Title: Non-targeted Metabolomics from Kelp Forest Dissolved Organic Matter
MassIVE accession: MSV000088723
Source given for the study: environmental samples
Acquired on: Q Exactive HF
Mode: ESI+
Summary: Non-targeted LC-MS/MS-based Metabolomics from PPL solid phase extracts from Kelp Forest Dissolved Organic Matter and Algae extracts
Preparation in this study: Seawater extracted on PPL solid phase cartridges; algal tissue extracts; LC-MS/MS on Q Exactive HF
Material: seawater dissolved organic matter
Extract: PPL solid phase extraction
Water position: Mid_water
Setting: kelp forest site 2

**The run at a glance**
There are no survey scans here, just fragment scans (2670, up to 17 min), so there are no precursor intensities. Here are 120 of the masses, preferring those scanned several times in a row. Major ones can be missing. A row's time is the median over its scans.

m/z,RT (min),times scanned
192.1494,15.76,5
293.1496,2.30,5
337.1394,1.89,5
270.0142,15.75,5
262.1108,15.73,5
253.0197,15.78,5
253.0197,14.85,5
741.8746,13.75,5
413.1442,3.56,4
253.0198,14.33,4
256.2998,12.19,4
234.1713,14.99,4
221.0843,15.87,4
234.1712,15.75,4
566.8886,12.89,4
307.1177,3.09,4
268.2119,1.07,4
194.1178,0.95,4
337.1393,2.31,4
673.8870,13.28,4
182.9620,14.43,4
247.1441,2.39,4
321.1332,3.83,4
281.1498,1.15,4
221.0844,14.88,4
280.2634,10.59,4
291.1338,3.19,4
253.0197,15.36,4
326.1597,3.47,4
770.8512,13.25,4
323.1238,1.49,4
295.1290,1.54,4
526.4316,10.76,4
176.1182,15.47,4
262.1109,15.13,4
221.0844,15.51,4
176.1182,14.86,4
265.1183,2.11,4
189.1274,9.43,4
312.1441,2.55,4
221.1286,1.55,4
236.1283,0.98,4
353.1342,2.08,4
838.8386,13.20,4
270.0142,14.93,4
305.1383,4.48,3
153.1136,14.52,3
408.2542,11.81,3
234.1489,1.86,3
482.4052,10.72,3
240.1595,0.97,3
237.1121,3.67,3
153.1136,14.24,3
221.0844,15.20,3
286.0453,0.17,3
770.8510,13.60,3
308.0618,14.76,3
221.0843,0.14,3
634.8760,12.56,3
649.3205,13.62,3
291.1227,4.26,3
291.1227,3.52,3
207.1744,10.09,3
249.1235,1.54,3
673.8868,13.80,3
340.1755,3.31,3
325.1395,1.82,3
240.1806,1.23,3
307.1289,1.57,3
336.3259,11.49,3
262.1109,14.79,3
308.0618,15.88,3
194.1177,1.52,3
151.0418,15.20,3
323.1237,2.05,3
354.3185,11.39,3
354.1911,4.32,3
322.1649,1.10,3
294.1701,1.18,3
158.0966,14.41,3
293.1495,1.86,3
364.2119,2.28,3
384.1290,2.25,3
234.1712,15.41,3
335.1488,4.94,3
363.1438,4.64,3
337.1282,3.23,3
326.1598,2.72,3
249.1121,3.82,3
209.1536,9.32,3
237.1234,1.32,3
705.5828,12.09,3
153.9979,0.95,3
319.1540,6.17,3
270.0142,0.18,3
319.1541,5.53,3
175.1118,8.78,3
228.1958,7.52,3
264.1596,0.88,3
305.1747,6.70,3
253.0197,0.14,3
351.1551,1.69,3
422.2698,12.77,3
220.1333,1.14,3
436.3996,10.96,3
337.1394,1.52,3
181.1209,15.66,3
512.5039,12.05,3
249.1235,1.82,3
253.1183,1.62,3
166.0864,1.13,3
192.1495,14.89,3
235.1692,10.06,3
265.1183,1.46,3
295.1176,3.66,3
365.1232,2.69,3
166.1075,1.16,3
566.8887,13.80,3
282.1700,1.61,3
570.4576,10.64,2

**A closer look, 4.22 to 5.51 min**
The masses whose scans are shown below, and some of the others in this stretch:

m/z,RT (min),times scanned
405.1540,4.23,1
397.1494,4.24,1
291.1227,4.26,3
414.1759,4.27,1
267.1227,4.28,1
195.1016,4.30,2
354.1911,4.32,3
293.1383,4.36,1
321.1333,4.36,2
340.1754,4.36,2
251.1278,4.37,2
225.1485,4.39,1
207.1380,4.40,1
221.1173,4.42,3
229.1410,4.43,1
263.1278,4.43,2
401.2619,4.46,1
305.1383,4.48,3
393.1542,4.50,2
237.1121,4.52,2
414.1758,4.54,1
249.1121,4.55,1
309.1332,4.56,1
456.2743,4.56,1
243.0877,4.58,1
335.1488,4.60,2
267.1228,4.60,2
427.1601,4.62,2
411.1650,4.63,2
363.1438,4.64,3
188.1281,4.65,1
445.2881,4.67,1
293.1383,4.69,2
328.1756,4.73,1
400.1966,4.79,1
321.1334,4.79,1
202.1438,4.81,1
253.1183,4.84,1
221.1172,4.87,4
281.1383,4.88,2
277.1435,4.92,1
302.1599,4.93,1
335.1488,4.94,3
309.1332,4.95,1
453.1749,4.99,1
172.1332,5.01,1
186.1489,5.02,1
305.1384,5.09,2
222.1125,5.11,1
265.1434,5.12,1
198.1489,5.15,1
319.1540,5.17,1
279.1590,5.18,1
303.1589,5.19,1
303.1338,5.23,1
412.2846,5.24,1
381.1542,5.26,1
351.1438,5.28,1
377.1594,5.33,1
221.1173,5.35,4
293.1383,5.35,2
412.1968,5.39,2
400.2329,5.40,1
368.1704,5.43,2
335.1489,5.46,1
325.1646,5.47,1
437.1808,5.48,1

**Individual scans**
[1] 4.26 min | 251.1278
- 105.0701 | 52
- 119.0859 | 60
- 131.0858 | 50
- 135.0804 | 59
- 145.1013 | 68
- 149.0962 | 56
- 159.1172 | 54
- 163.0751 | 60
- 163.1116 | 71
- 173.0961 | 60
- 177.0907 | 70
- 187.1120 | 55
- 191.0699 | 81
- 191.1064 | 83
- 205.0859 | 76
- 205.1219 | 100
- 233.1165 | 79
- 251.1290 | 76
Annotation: Ion formula C14H19O4+; adduct and structure open.
Assigned peaks:
- 105.0701: C8H9+ (loss of C6H10O4)
- 119.0859: C9H11+ (loss of C5H8O4)
- 131.0858: C10H11+ (loss of C4H8O4)
- 135.0804: C9H11O+ (loss of C5H8O3)
- 145.1013: C11H13+ (loss of C3H6O4)
- 149.0962: C10H13O+ (loss of C4H6O3)
- 159.1172: C12H15+ (loss of C2H4O4)
- 163.0751: C10H11O2+ (loss of C4H8O2)
- 163.1116: C11H15O+ (loss of C3H4O3)
- 173.0961: C12H13O+ (loss of C2H6O3)
- 177.0907: C11H13O2+ (loss of C3H6O2)
- 187.1120: C13H15O+ (loss of CH2O2 + H2O)
- 191.0699: C11H11O3+ (loss of C3H8O)
- 191.1064: C12H15O2+ (loss of C2H4O2)
- 205.0859: C12H13O3+ (loss of C2H6O)
- 251.1290: C14H19O4+ precursor

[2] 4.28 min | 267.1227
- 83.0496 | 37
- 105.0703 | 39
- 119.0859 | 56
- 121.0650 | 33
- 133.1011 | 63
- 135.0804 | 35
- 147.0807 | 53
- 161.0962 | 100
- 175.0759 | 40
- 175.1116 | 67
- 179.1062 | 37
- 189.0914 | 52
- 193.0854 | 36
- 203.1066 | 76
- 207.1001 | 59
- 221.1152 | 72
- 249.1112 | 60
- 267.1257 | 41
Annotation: Likely formula C14H18O5 ([M+H]+, ion C14H19O5+).
Assigned peaks:
- 83.0496: C5H7O+ (loss of C9H12O4)
- 105.0703: C8H9+ (loss of C6H10O5)
- 119.0859: C9H11+ (loss of C5H8O5)
- 121.0650: C8H9O+ (loss of C6H10O4)
- 133.1011: C10H13+ (loss of C4H6O5)
- 135.0804: C9H11O+ (loss of C5H8O4)
- 147.0807: C10H11O+ (loss of C4H8O4)
- 161.0962: C11H13O+ (loss of C3H6O4)
- 175.0759: C11H11O2+ (loss of C3H8O3)
- 175.1116: C12H15O+ (loss of C2H4O4)
- 179.1062: C11H15O2+ (loss of C3H4O3)
- 189.0914: C12H13O2+ (loss of C2H6O3)
- 203.1066: C13H15O2+ (loss of CH2O2 + H2O)
- 267.1257: C14H19O5+ precursor

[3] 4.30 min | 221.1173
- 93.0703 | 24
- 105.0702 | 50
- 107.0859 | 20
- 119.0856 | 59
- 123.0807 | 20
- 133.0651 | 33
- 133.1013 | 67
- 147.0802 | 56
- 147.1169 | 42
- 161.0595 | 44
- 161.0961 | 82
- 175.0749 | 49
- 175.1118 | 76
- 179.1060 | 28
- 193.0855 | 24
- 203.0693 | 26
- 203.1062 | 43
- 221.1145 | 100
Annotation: Losses from the precursor: CH2O2 to 175.1118, C2H6O to 175.0749, C2H4O2 to 161.0961, C2H2O3 to 147.1169. Low-mass fragments fit 147.1169 C11H15+, 133.1013 C10H13+, 123.0807 C8H11O+, 119.0856 C9H11+, 107.0859 C8H11+, 105.0702 C8H9+, 93.0703 C7H9+.

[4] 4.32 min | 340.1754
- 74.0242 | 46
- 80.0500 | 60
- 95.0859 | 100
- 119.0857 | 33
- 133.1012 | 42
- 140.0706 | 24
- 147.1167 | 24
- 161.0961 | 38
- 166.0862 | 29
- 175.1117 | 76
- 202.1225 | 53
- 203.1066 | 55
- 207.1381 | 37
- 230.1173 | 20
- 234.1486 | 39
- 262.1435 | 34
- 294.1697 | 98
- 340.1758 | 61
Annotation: Likely formula C17H25NO6 ([M+H]+, ion C17H26NO6+). Likely class: Carboxylic acids and derivatives.
Assigned peaks:
- 74.0242: C2H4NO2+
- 80.0500: C5H6N+
- 95.0859: C7H11+
- 119.0857: C9H11+
- 133.1012: C10H13+
- 140.0706: C7H10NO2+
- 147.1167: C11H15+ (loss of C6H11NO6)
- 161.0961: C11H13O+ (loss of C6H13NO5)
- 166.0862: C9H12NO2+ (loss of C8H14O4)
- 175.1117: C12H15O+ (loss of C5H11NO5)
- 202.1225: C13H16NO+ (loss of C4H10O5)
- 203.1066: C13H15O2+ (loss of C4H11NO4)
- 207.1381: C13H19O2+ (loss of C4H7NO4)
- 230.1173: C14H16NO2+
- 234.1486: C14H20NO2+ (loss of C3H6O4)
- 340.1758: C17H26NO6+ precursor

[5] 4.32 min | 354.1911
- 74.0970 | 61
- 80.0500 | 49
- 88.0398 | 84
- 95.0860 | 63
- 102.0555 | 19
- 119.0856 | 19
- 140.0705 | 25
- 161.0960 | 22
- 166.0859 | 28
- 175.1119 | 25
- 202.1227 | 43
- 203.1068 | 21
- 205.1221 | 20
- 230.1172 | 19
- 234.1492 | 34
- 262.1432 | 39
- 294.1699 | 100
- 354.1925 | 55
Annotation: Likely formula C18H27NO6 ([M+H]+, ion C18H28NO6+). Likely class: Carboxylic acids and derivatives.
Assigned peaks:
- 74.0970: C4H12N+
- 80.0500: C5H6N+
- 88.0398: C3H6NO2+
- 95.0860: C7H11+
- 102.0555: C4H8NO2+
- 119.0856: C9H11+
- 140.0705: C7H10NO2+
- 161.0960: C11H13O+ (loss of C7H15NO5)
- 166.0859: C9H12NO2+ (loss of C9H16O4)
- 175.1119: C12H15O+ (loss of C6H13NO5)
- 202.1227: C13H16NO+ (loss of C5H12O5)
- 203.1068: C13H15O2+ (loss of C5H13NO4)
- 205.1221: C13H17O2+ (loss of C5H11NO4)
- 234.1492: C14H20NO2+ (loss of C4H8O4)
- 294.1699: C16H24NO4+ (loss of C2H4O2)
- 354.1925: C18H28NO6+ precursor

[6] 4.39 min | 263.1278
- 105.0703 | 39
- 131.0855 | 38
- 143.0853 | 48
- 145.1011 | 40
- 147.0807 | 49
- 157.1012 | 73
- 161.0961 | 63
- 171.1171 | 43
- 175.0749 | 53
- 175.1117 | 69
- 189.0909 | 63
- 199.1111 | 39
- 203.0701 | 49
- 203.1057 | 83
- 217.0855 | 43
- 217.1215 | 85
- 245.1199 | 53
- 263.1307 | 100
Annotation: Losses from the precursor: C2H6O to 217.0855, C5H8O4 to 131.0855. Low-mass fragments fit 171.1171 C13H15+, 161.0961 C11H13O+, 157.1012 C12H13+, 131.0855 C10H11+, 105.0703 C8H9+.

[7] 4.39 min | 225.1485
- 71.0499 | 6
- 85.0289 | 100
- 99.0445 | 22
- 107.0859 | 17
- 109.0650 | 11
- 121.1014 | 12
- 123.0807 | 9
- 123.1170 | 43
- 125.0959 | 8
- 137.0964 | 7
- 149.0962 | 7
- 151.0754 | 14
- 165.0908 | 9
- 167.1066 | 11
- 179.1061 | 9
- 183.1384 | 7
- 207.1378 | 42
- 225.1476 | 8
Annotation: Ion formula C13H21O3+; adduct and structure open.
Assigned peaks:
- 71.0499: C4H7O+ (loss of C9H14O2)
- 85.0289: C4H5O2+ (loss of C9H16O)
- 99.0445: C5H7O2+ (loss of C8H14O)
- 107.0859: C8H11+ (loss of C5H10O3)
- 109.0650: C7H9O+ (loss of C6H12O2)
- 121.1014: C9H13+ (loss of C4H8O3)
- 123.0807: C8H11O+ (loss of C5H10O2)
- 123.1170: C9H15+ (loss of C4H6O3)
- 125.0959: C8H13O+ (loss of C5H8O2)
- 137.0964: C9H13O+ (loss of C4H8O2)
- 149.0962: C10H13O+ (loss of C3H8O2)
- 151.0754: C9H11O2+ (loss of C4H10O)
- 165.0908: C10H13O2+ (loss of C3H8O)
- 167.1066: C10H15O2+ (loss of C3H6O)
- 183.1384: C11H19O2+ (loss of C2H2O)
- 207.1378: C13H19O2+ (loss of H2O)
- 225.1476: C13H21O3+ precursor

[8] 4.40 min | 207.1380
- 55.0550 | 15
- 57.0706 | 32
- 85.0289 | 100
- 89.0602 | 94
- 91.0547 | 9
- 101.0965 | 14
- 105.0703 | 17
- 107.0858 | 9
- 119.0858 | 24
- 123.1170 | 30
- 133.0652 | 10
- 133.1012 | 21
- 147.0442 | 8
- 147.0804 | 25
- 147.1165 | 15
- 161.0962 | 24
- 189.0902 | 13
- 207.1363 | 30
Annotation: Ion formula C13H19O2+; adduct and structure open.
Assigned peaks:
- 55.0550: C4H7+ (loss of C9H12O2)
- 57.0706: C4H9+ (loss of C9H10O2)
- 85.0289: C4H5O2+ (loss of C9H14)
- 91.0547: C7H7+ (loss of C6H12O2)
- 101.0965: C6H13O+ (loss of C7H6O)
- 105.0703: C8H9+ (loss of C5H10O2)
- 107.0858: C8H11+ (loss of C5H8O2)
- 119.0858: C9H11+ (loss of C4H8O2)
- 123.1170: C9H15+ (loss of C4H4O2)
- 133.0652: C9H9O+ (loss of C4H10O)
- 133.1012: C10H13+ (loss of C3H6O2)
- 147.0804: C10H11O+ (loss of C3H8O)
- 147.1165: C11H15+ (loss of C2H4O2)
- 161.0962: C11H13O+ (loss of C2H6O)
- 207.1363: C13H19O2+ precursor

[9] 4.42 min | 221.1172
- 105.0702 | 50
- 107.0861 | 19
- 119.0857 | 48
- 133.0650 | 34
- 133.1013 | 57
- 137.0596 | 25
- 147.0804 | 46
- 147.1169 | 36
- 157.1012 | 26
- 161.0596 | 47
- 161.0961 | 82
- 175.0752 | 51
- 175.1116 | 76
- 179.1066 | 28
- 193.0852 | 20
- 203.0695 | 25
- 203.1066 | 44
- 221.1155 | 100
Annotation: Losses from the precursor: H2O to 203.1066, CH2O2 to 175.1116, C2H6O to 175.0752, C2H4O2 to 161.0961. Low-mass fragments fit 161.0961 C11H13O+, 147.1169 C11H15+, 147.0804 C10H11O+, 133.1013 C10H13+, 119.0857 C9H11+, 107.0861 C8H11+, 105.0702 C8H9+.

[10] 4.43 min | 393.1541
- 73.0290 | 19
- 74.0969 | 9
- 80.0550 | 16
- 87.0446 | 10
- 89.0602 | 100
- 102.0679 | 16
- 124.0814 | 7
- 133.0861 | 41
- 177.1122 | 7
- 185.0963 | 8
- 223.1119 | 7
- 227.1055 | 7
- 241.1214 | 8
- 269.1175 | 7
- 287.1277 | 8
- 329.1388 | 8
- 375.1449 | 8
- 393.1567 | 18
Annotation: Likely formula C20H24O8 ([M+H]+, ion C20H25O8+).
Assigned peaks:
- 73.0290: C3H5O2+
- 87.0446: C4H7O2+
- 89.0602: C4H9O2+
- 133.0861: C6H13O3+
- 177.1122: C8H17O4+
- 185.0963: C13H13O+
- 223.1119: C16H15O+ (loss of C4H10O7)
- 269.1175: C17H17O3+ (loss of C3H8O5)
- 287.1277: C17H19O4+ (loss of C3H6O4)
- 329.1388: C19H21O5+ (loss of CH2O2 + H2O)
- 375.1449: C20H23O7+ (loss of H2O)
- 393.1567: C20H25O8+ precursor

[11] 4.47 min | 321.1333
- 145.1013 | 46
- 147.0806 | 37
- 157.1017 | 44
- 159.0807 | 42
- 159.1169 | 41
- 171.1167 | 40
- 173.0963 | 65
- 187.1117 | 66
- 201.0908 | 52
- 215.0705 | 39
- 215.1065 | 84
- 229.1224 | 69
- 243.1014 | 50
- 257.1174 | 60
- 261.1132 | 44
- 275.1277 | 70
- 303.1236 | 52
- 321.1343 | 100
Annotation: Likely formula C17H20O6 ([M+H]+, ion C17H21O6+).
Assigned peaks:
- 145.1013: C11H13+ (loss of C6H8O6)
- 147.0806: C10H11O+ (loss of C7H10O5)
- 157.1017: C12H13+ (loss of C5H8O6)
- 159.0807: C11H11O+ (loss of C6H10O5)
- 159.1169: C12H15+ (loss of C5H6O6)
- 171.1167: C13H15+ (loss of C4H6O6)
- 173.0963: C12H13O+ (loss of C5H8O5)
- 187.1117: C13H15O+ (loss of C4H6O5)
- 201.0908: C13H13O2+ (loss of C4H8O4)
- 215.0705: C13H11O3+ (loss of C4H10O3)
- 215.1065: C14H15O2+ (loss of C3H6O4)
- 229.1224: C15H17O2+ (loss of C2H4O4)
- 243.1014: C15H15O3+ (loss of C2H6O3)
- 257.1174: C16H17O3+ (loss of CH2O2 + H2O)
- 261.1132: C15H17O4+ (loss of C2H4O2)
- 275.1277: C16H19O4+ (loss of CH2O2)
- 303.1236: C17H19O5+ (loss of H2O)
- 321.1343: C17H21O6+ precursor

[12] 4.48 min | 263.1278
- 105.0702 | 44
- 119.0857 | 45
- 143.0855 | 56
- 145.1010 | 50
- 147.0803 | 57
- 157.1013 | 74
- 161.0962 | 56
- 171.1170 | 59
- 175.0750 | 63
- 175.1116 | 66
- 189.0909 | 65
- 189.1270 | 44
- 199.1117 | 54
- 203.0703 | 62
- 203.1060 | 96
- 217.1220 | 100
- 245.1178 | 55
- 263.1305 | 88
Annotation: Losses from the precursor: H2O to 245.1178, CH2O2 to 217.1220, CH2O2 + H2O to 199.1117, C2H2O3 to 189.1270. Low-mass fragments fit 171.1170 C13H15+, 161.0962 C11H13O+, 157.1013 C12H13+, 143.0855 C11H11+, 119.0857 C9H11+, 105.0702 C8H9+.

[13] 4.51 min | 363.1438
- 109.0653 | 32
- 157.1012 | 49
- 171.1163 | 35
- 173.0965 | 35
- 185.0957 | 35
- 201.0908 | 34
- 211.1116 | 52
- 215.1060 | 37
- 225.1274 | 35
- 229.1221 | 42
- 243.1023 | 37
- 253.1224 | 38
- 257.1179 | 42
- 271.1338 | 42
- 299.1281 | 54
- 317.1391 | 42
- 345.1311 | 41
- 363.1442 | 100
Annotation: Likely formula C19H22O7 ([M+H]+, ion C19H23O7+).
Ranked candidates for C19H22O7 [M+H]+:
- Nagilactone C, CC(C)c1oc(=O)cc2c1C(O)C1OC(=O)C3(C)C(O)C4OC4C2(C)C13 (0.28)
- none of these (0.72)
Assigned peaks:
- 109.0653: C7H9O+
- 157.1012: C12H13+
- 173.0965: C12H13O+ (loss of C7H10O6)
- 185.0957: C13H13O+ (loss of C6H10O6)
- 201.0908: C13H13O2+ (loss of C6H10O5)
- 211.1116: C15H15O+ (loss of C4H8O6)
- 225.1274: C16H17O+ (loss of C3H6O6)
- 229.1221: C15H17O2+ (loss of C4H6O5)
- 243.1023: C15H15O3+ (loss of C4H8O4)
- 253.1224: C17H17O2+ (loss of C2H6O5)
- 257.1179: C16H17O3+ (loss of C3H6O4)
- 271.1338: C17H19O3+ (loss of C2H4O4)
- 299.1281: C18H19O4+ (loss of CH2O2 + H2O)
- 317.1391: C18H21O5+ (loss of CH2O2)
- 363.1442: C19H23O7+ precursor

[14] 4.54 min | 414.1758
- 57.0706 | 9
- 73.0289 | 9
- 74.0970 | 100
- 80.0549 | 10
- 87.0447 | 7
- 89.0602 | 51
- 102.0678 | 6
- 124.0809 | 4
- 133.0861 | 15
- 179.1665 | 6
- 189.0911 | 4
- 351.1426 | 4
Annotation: Ion formula C19H28NO9+; adduct and structure open.
Assigned peaks:
- 57.0706: C4H9+
- 73.0289: C3H5O2+
- 87.0447: C4H7O2+
- 89.0602: C4H9O2+
- 133.0861: C6H13O3+
- 189.0911: C12H13O2+

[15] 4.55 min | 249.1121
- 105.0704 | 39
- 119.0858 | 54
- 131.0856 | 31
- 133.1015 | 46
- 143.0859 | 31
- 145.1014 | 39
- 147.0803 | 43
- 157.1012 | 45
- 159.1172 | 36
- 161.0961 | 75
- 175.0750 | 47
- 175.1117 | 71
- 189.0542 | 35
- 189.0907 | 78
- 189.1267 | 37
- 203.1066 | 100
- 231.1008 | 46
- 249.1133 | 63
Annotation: Ion formula C14H17O4+; adduct and structure open.
Assigned peaks:
- 105.0704: C8H9+ (loss of C6H8O4)
- 119.0858: C9H11+ (loss of C5H6O4)
- 131.0856: C10H11+ (loss of C4H6O4)
- 133.1015: C10H13+ (loss of C4H4O4)
- 143.0859: C11H11+ (loss of C3H6O4)
- 145.1014: C11H13+ (loss of C3H4O4)
- 147.0803: C10H11O+ (loss of C4H6O3)
- 157.1012: C12H13+ (loss of C2H4O4)
- 159.1172: C12H15+ (loss of C2H2O4)
- 161.0961: C11H13O+ (loss of C3H4O3)
- 175.0750: C11H11O2+ (loss of C3H6O2)
- 175.1117: C12H15O+ (loss of C2H2O3)
- 189.0907: C12H13O2+ (loss of C2H4O2)
- 203.1066: C13H15O2+ (loss of CH2O2)
- 249.1133: C14H17O4+ precursor

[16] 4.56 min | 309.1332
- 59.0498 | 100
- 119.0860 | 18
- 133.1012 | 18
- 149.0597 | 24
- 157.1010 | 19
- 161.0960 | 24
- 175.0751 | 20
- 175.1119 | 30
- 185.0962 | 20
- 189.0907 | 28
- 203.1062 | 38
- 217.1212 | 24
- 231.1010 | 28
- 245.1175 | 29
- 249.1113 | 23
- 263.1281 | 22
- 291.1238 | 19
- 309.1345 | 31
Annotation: Likely formula C16H20O6 ([M+H]+, ion C16H21O6+).
Assigned peaks:
- 59.0498: C3H7O+
- 119.0860: C9H11+ (loss of C7H10O6)
- 133.1012: C10H13+ (loss of C6H8O6)
- 149.0597: C9H9O2+ (loss of C7H12O4)
- 157.1010: C12H13+ (loss of C4H8O6)
- 161.0960: C11H13O+ (loss of C5H8O5)
- 175.0751: C11H11O2+ (loss of C5H10O4)
- 175.1119: C12H15O+ (loss of C4H6O5)
- 185.0962: C13H13O+ (loss of C3H8O5)
- 189.0907: C12H13O2+ (loss of C4H8O4)
- 245.1175: C15H17O3+ (loss of CH2O2 + H2O)
- 263.1281: C15H19O4+ (loss of CH2O2)
- 291.1238: C16H19O5+ (loss of H2O)
- 309.1345: C16H21O6+ precursor

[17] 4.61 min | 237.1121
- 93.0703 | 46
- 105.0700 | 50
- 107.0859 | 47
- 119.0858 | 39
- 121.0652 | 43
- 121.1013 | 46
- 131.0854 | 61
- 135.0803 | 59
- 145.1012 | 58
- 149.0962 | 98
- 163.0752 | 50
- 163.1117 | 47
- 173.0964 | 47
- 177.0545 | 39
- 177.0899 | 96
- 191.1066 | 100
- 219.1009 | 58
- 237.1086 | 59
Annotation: Losses from the precursor: CH2O2 to 191.1066, CH2O2 + H2O to 173.0964, C2H2O3 to 163.1117, C5H8O4 to 105.0700. Low-mass fragments fit 149.0962 C10H13O+, 145.1012 C11H13+, 121.1013 C9H13+, 121.0652 C8H9O+, 119.0858 C9H11+, 107.0859 C8H11+, 105.0700 C8H9+, 93.0703 C7H9+.

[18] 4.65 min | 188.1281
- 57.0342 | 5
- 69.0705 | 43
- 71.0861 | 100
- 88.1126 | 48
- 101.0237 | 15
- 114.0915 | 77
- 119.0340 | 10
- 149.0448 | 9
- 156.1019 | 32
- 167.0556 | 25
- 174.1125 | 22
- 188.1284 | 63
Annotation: Likely formula C9H17NO3 ([M+H]+, ion C9H18NO3+).
Assigned peaks:
- 57.0342: C3H5O+ (loss of C6H13NO2)
- 69.0705: C5H9+ (loss of C4H9NO3)
- 71.0861: C5H11+ (loss of C4H7NO3)
- 88.1126: C5H14N+ (loss of C4H4O3)
- 101.0237: C4H5O3+ (loss of C5H13N)
- 114.0915: C6H12NO+ (loss of C3H6O2)
- 156.1019: C8H14NO2+ (loss of CH4O)
- 174.1125: C8H16NO3+ (loss of CH2)
- 188.1284: C9H18NO3+ precursor

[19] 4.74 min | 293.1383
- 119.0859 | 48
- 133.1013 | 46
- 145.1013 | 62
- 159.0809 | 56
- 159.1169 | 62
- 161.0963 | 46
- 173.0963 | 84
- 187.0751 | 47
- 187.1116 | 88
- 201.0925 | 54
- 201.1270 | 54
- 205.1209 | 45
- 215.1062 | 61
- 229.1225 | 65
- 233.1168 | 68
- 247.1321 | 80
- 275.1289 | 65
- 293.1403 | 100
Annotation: Ion formula C16H21O5+; adduct and structure open.
Assigned peaks:
- 119.0859: C9H11+ (loss of C7H10O5)
- 133.1013: C10H13+ (loss of C6H8O5)
- 145.1013: C11H13+ (loss of C5H8O5)
- 159.0809: C11H11O+ (loss of C5H10O4)
- 159.1169: C12H15+ (loss of C4H6O5)
- 161.0963: C11H13O+ (loss of C5H8O4)
- 173.0963: C12H13O+ (loss of C4H8O4)
- 187.0751: C12H11O2+ (loss of C4H10O3)
- 187.1116: C13H15O+ (loss of C3H6O4)
- 201.0925: C13H13O2+ (loss of C3H8O3)
- 201.1270: C14H17O+ (loss of C2H4O4)
- 229.1225: C15H17O2+ (loss of CH2O2 + H2O)
- 275.1289: C16H19O4+ (loss of H2O)
- 293.1403: C16H21O5+ precursor

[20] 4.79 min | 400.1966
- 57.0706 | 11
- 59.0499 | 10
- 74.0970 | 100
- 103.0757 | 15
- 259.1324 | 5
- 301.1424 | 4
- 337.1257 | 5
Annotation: Ion formula C19H30NO8+; adduct and structure open.
Assigned peaks:
- 57.0706: C4H9+
- 59.0499: C3H7O+
- 103.0757: C5H11O2+

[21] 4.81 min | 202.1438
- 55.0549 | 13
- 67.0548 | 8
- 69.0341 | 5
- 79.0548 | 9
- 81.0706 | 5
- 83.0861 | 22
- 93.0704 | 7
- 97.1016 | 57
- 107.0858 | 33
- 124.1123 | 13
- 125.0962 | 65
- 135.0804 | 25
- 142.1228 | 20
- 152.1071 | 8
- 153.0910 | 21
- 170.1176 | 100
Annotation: Likely formula C10H19NO3 ([M+H]+, ion C10H20NO3+). Likely class: Fatty Acyls.
Ranked candidates for C10H19NO3 [M+H]+:
- methyl 9-amino-9-oxononanoate, COC(=O)CCCCCCCC(N)=O (0.42)
- 10-amino-10-oxodecanoic acid, NC(=O)CCCCCCCCC(=O)O (0.03)
- 8-amino-3,6-dimethyl-8-oxooctanoic acid, CC(CCC(C)CC(=O)O)CC(N)=O (0.03)
- none of these (0.52)
Assigned peaks:
- 55.0549: C4H7+ (loss of C6H13NO3)
- 67.0548: C5H7+ (loss of C5H13NO3)
- 69.0341: C4H5O+ (loss of C6H15NO2)
- 79.0548: C6H7+
- 81.0706: C6H9+ (loss of C4H11NO3)
- 83.0861: C6H11+ (loss of C4H9NO3)
- 93.0704: C7H9+
- 97.1016: C7H13+ (loss of C3H7NO3)
- 107.0858: C8H11+
- 124.1123: C8H14N+ (loss of C2H6O3)
- 125.0962: C8H13O+ (loss of C2H7NO2)
- 135.0804: C9H11O+
- 142.1228: C8H16NO+ (loss of C2H4O2)
- 152.1071: C9H14NO+
- 153.0910: C9H13O2+
- 170.1176: C9H16NO2+ (loss of CH4O)

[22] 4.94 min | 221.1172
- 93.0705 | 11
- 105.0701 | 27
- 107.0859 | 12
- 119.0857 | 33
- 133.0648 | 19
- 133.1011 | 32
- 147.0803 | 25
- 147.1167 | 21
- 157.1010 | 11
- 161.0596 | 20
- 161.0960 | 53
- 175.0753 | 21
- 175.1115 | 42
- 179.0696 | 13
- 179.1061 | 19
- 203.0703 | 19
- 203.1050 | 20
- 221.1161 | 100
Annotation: Losses from the precursor: CH2O2 to 175.1115, C2H6O to 175.0753, C2H4O2 to 161.0960, C2H2O3 to 147.1167. Low-mass fragments fit 133.1011 C10H13+, 133.0648 C9H9O+, 119.0857 C9H11+, 107.0859 C8H11+, 105.0701 C8H9+, 93.0705 C7H9+.

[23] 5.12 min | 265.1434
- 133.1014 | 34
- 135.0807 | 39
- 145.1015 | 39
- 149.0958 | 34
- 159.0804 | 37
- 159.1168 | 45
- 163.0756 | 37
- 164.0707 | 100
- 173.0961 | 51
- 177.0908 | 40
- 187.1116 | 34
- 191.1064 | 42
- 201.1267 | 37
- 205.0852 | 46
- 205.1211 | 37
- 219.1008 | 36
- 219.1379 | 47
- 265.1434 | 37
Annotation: Ion formula C15H21O4+; adduct and structure open.
Assigned peaks:
- 133.1014: C10H13+ (loss of C5H8O4)
- 135.0807: C9H11O+ (loss of C6H10O3)
- 145.1015: C11H13+ (loss of C4H8O4)
- 149.0958: C10H13O+ (loss of C5H8O3)
- 159.0804: C11H11O+ (loss of C4H10O3)
- 159.1168: C12H15+ (loss of C3H6O4)
- 163.0756: C10H11O2+ (loss of C5H10O2)
- 173.0961: C12H13O+ (loss of C3H8O3)
- 177.0908: C11H13O2+ (loss of C4H8O2)
- 187.1116: C13H15O+ (loss of C2H6O3)
- 191.1064: C12H15O2+ (loss of C3H6O2)
- 219.1379: C14H19O2+ (loss of CH2O2)
- 265.1434: C15H21O4+ precursor

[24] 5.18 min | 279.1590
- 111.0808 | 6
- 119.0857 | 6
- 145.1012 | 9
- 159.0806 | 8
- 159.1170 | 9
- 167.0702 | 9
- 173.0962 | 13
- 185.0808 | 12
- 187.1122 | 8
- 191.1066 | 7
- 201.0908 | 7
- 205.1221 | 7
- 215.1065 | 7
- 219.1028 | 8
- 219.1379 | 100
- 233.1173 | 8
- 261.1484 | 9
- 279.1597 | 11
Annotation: Likely formula C16H22O4 ([M+H]+, ion C16H23O4+).
Assigned peaks:
- 111.0808: C7H11O+ (loss of C9H12O3)
- 119.0857: C9H11+ (loss of C7H12O4)
- 145.1012: C11H13+ (loss of C5H10O4)
- 159.0806: C11H11O+ (loss of C5H12O3)
- 159.1170: C12H15+ (loss of C4H8O4)
- 167.0702: C9H11O3+ (loss of C7H12O)
- 173.0962: C12H13O+ (loss of C4H10O3)
- 185.0808: C9H13O4+ (loss of C7H10)
- 187.1122: C13H15O+ (loss of C3H8O3)
- 191.1066: C12H15O2+ (loss of C4H8O2)
- 201.0908: C13H13O2+
- 205.1221: C13H17O2+ (loss of C3H6O2)
- 215.1065: C14H15O2+
- 219.1028: C13H15O3+ (loss of C3H8O)
- 219.1379: C14H19O2+ (loss of C2H4O2)
- 233.1173: C14H17O3+ (loss of C2H6O)
- 261.1484: C16H21O3+ (loss of H2O)
- 279.1597: C16H23O4+ precursor

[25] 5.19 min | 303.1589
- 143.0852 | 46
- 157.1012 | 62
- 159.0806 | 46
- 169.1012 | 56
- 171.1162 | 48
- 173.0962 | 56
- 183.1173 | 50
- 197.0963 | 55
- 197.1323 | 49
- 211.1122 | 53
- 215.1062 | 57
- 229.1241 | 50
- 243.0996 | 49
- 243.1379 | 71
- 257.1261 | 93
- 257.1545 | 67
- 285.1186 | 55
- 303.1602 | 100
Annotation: Ion formula C18H23O4+; adduct and structure open.
Assigned peaks:
- 143.0852: C11H11+ (loss of C7H12O4)
- 157.1012: C12H13+ (loss of C6H10O4)
- 159.0806: C11H11O+ (loss of C7H12O3)
- 169.1012: C13H13+ (loss of C5H10O4)
- 173.0962: C12H13O+ (loss of C6H10O3)
- 183.1173: C14H15+ (loss of C4H8O4)
- 197.0963: C14H13O+ (loss of C4H10O3)
- 197.1323: C15H17+ (loss of C3H6O4)
- 211.1122: C15H15O+ (loss of C3H8O3)
- 243.1379: C16H19O2+ (loss of C2H4O2)
- 257.1545: C17H21O2+ (loss of CH2O2)
- 303.1602: C18H23O4+ precursor

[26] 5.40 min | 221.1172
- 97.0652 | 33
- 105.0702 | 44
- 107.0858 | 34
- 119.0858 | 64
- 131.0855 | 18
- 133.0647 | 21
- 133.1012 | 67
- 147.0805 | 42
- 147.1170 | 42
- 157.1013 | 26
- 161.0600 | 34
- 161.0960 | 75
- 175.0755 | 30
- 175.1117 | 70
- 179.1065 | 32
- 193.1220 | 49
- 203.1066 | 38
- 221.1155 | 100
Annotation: Losses from the precursor: CO to 193.1220, CH2O2 to 175.1117, C2H4O2 to 161.0960, C2H2O3 to 147.1170. Low-mass fragments fit 157.1013 C12H13+, 147.1170 C11H15+, 147.0805 C10H11O+, 133.1012 C10H13+, 133.0647 C9H9O+, 131.0855 C10H11+, 119.0858 C9H11+, 107.0858 C8H11+, 105.0702 C8H9+, 97.0652 C6H9O+.

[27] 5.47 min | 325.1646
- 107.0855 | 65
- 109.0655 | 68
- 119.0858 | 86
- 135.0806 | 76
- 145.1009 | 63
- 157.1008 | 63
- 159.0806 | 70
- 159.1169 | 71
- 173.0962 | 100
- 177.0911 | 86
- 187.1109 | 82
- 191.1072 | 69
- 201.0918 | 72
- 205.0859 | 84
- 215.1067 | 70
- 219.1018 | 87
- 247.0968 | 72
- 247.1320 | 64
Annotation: Likely formula C17H24O6 ([M+H]+, ion C17H25O6+).
Assigned peaks:
- 107.0855: C8H11+
- 109.0655: C7H9O+
- 119.0858: C9H11+
- 135.0806: C9H11O+ (loss of C8H14O5)
- 145.1009: C11H13+ (loss of C6H12O6)
- 157.1008: C12H13+ (loss of C5H12O6)
- 159.0806: C11H11O+ (loss of C6H14O5)
- 159.1169: C12H15+ (loss of C5H10O6)
- 173.0962: C12H13O+ (loss of C5H12O5)
- 177.0911: C11H13O2+ (loss of C6H12O4)
- 191.1072: C12H15O2+ (loss of C5H10O4)
- 205.0859: C12H13O3+ (loss of C5H12O3)
- 215.1067: C14H15O2+
- 219.1018: C13H15O3+ (loss of C4H10O3)
- 247.0968: C14H15O4+

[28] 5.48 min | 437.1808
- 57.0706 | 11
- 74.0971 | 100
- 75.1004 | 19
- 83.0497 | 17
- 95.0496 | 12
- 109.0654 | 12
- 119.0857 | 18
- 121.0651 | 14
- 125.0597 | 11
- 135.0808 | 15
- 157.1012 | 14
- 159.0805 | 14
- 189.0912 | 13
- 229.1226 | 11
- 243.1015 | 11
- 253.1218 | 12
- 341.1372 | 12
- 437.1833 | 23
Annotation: Tentative composition C22H29O9+. Another ion of the same compound would help confirm this.
Assigned peaks:
- 57.0706: C4H9+
- 83.0497: C5H7O+
- 95.0496: C6H7O+
- 109.0654: C7H9O+
- 119.0857: C9H11+
- 121.0651: C8H9O+
- 125.0597: C7H9O2+
- 135.0808: C9H11O+
- 157.1012: C12H13+
- 159.0805: C11H11O+
- 189.0912: C12H13O2+
- 229.1226: C15H17O2+
- 243.1015: C15H15O3+ (loss of C7H14O6)
- 437.1833: C22H29O9+ precursor

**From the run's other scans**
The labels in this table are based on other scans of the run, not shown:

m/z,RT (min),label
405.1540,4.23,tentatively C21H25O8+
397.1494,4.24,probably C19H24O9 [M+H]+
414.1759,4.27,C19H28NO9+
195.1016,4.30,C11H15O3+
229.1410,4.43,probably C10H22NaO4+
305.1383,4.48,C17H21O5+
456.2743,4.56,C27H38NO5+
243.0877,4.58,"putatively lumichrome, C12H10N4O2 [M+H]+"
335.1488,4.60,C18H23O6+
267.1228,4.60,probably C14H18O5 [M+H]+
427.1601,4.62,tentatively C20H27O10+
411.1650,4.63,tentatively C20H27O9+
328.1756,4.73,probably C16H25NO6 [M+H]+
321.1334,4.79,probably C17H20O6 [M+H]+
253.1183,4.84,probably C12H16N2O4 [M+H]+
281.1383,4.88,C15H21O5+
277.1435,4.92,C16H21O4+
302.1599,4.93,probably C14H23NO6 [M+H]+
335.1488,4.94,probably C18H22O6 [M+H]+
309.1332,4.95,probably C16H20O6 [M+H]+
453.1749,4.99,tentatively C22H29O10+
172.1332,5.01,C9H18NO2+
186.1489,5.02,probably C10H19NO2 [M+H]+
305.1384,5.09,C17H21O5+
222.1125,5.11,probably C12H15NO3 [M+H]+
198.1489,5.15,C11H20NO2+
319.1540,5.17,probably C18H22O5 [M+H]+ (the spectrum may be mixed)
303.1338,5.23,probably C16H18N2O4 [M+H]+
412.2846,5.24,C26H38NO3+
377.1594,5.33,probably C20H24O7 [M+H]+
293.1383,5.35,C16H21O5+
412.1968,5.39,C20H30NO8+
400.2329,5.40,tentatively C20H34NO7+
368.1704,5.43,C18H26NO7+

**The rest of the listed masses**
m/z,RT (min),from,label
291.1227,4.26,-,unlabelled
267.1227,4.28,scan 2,probably C14H18O5 [M+H]+
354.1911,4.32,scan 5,probably C18H27NO6 [M+H]+
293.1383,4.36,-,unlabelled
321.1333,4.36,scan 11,probably C17H20O6 [M+H]+
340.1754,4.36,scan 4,probably C17H25NO6 [M+H]+
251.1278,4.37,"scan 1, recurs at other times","C14H19O4+ (perhaps background, or a peak's tail)"
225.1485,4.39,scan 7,C13H21O3+
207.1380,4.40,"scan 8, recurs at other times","C13H19O2+ (perhaps background, or a peak's tail)"
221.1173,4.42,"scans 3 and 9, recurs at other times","unlabelled (perhaps background, or a peak's tail)"
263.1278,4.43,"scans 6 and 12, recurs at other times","unlabelled (perhaps background, or a peak's tail)"
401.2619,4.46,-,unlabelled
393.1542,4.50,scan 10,probably C20H24O8 [M+H]+
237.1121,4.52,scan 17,unlabelled
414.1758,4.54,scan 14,C19H28NO9+
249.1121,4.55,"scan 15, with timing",probably [M+H-H2O]+ of the molecule that gives 267.1228 (C14H18O5)
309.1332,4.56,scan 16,probably C16H20O6 [M+H]+
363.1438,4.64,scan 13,probably C19H22O7 [M+H]+
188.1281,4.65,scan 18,probably C9H17NO3 [M+H]+
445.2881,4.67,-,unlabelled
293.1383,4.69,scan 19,C16H21O5+
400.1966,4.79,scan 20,C19H30NO8+
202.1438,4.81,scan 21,probably C10H19NO3 [M+H]+
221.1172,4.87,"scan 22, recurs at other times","unlabelled (perhaps background, or a peak's tail)"
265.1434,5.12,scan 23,C15H21O4+
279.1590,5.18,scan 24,probably C16H22O4 [M+H]+
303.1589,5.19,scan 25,C18H23O4+
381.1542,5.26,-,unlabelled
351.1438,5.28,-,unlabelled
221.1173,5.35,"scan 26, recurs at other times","unlabelled (perhaps background, or a peak's tail)"
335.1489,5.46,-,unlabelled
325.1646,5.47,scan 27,probably C17H24O6 [M+H]+
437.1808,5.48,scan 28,tentatively C22H29O9+

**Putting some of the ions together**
- At 4.60 min, 2 masses probably come from one molecule, C14H18O5: 267.1228 [M+H]+ and 249.1121 [M+H-H2O]+.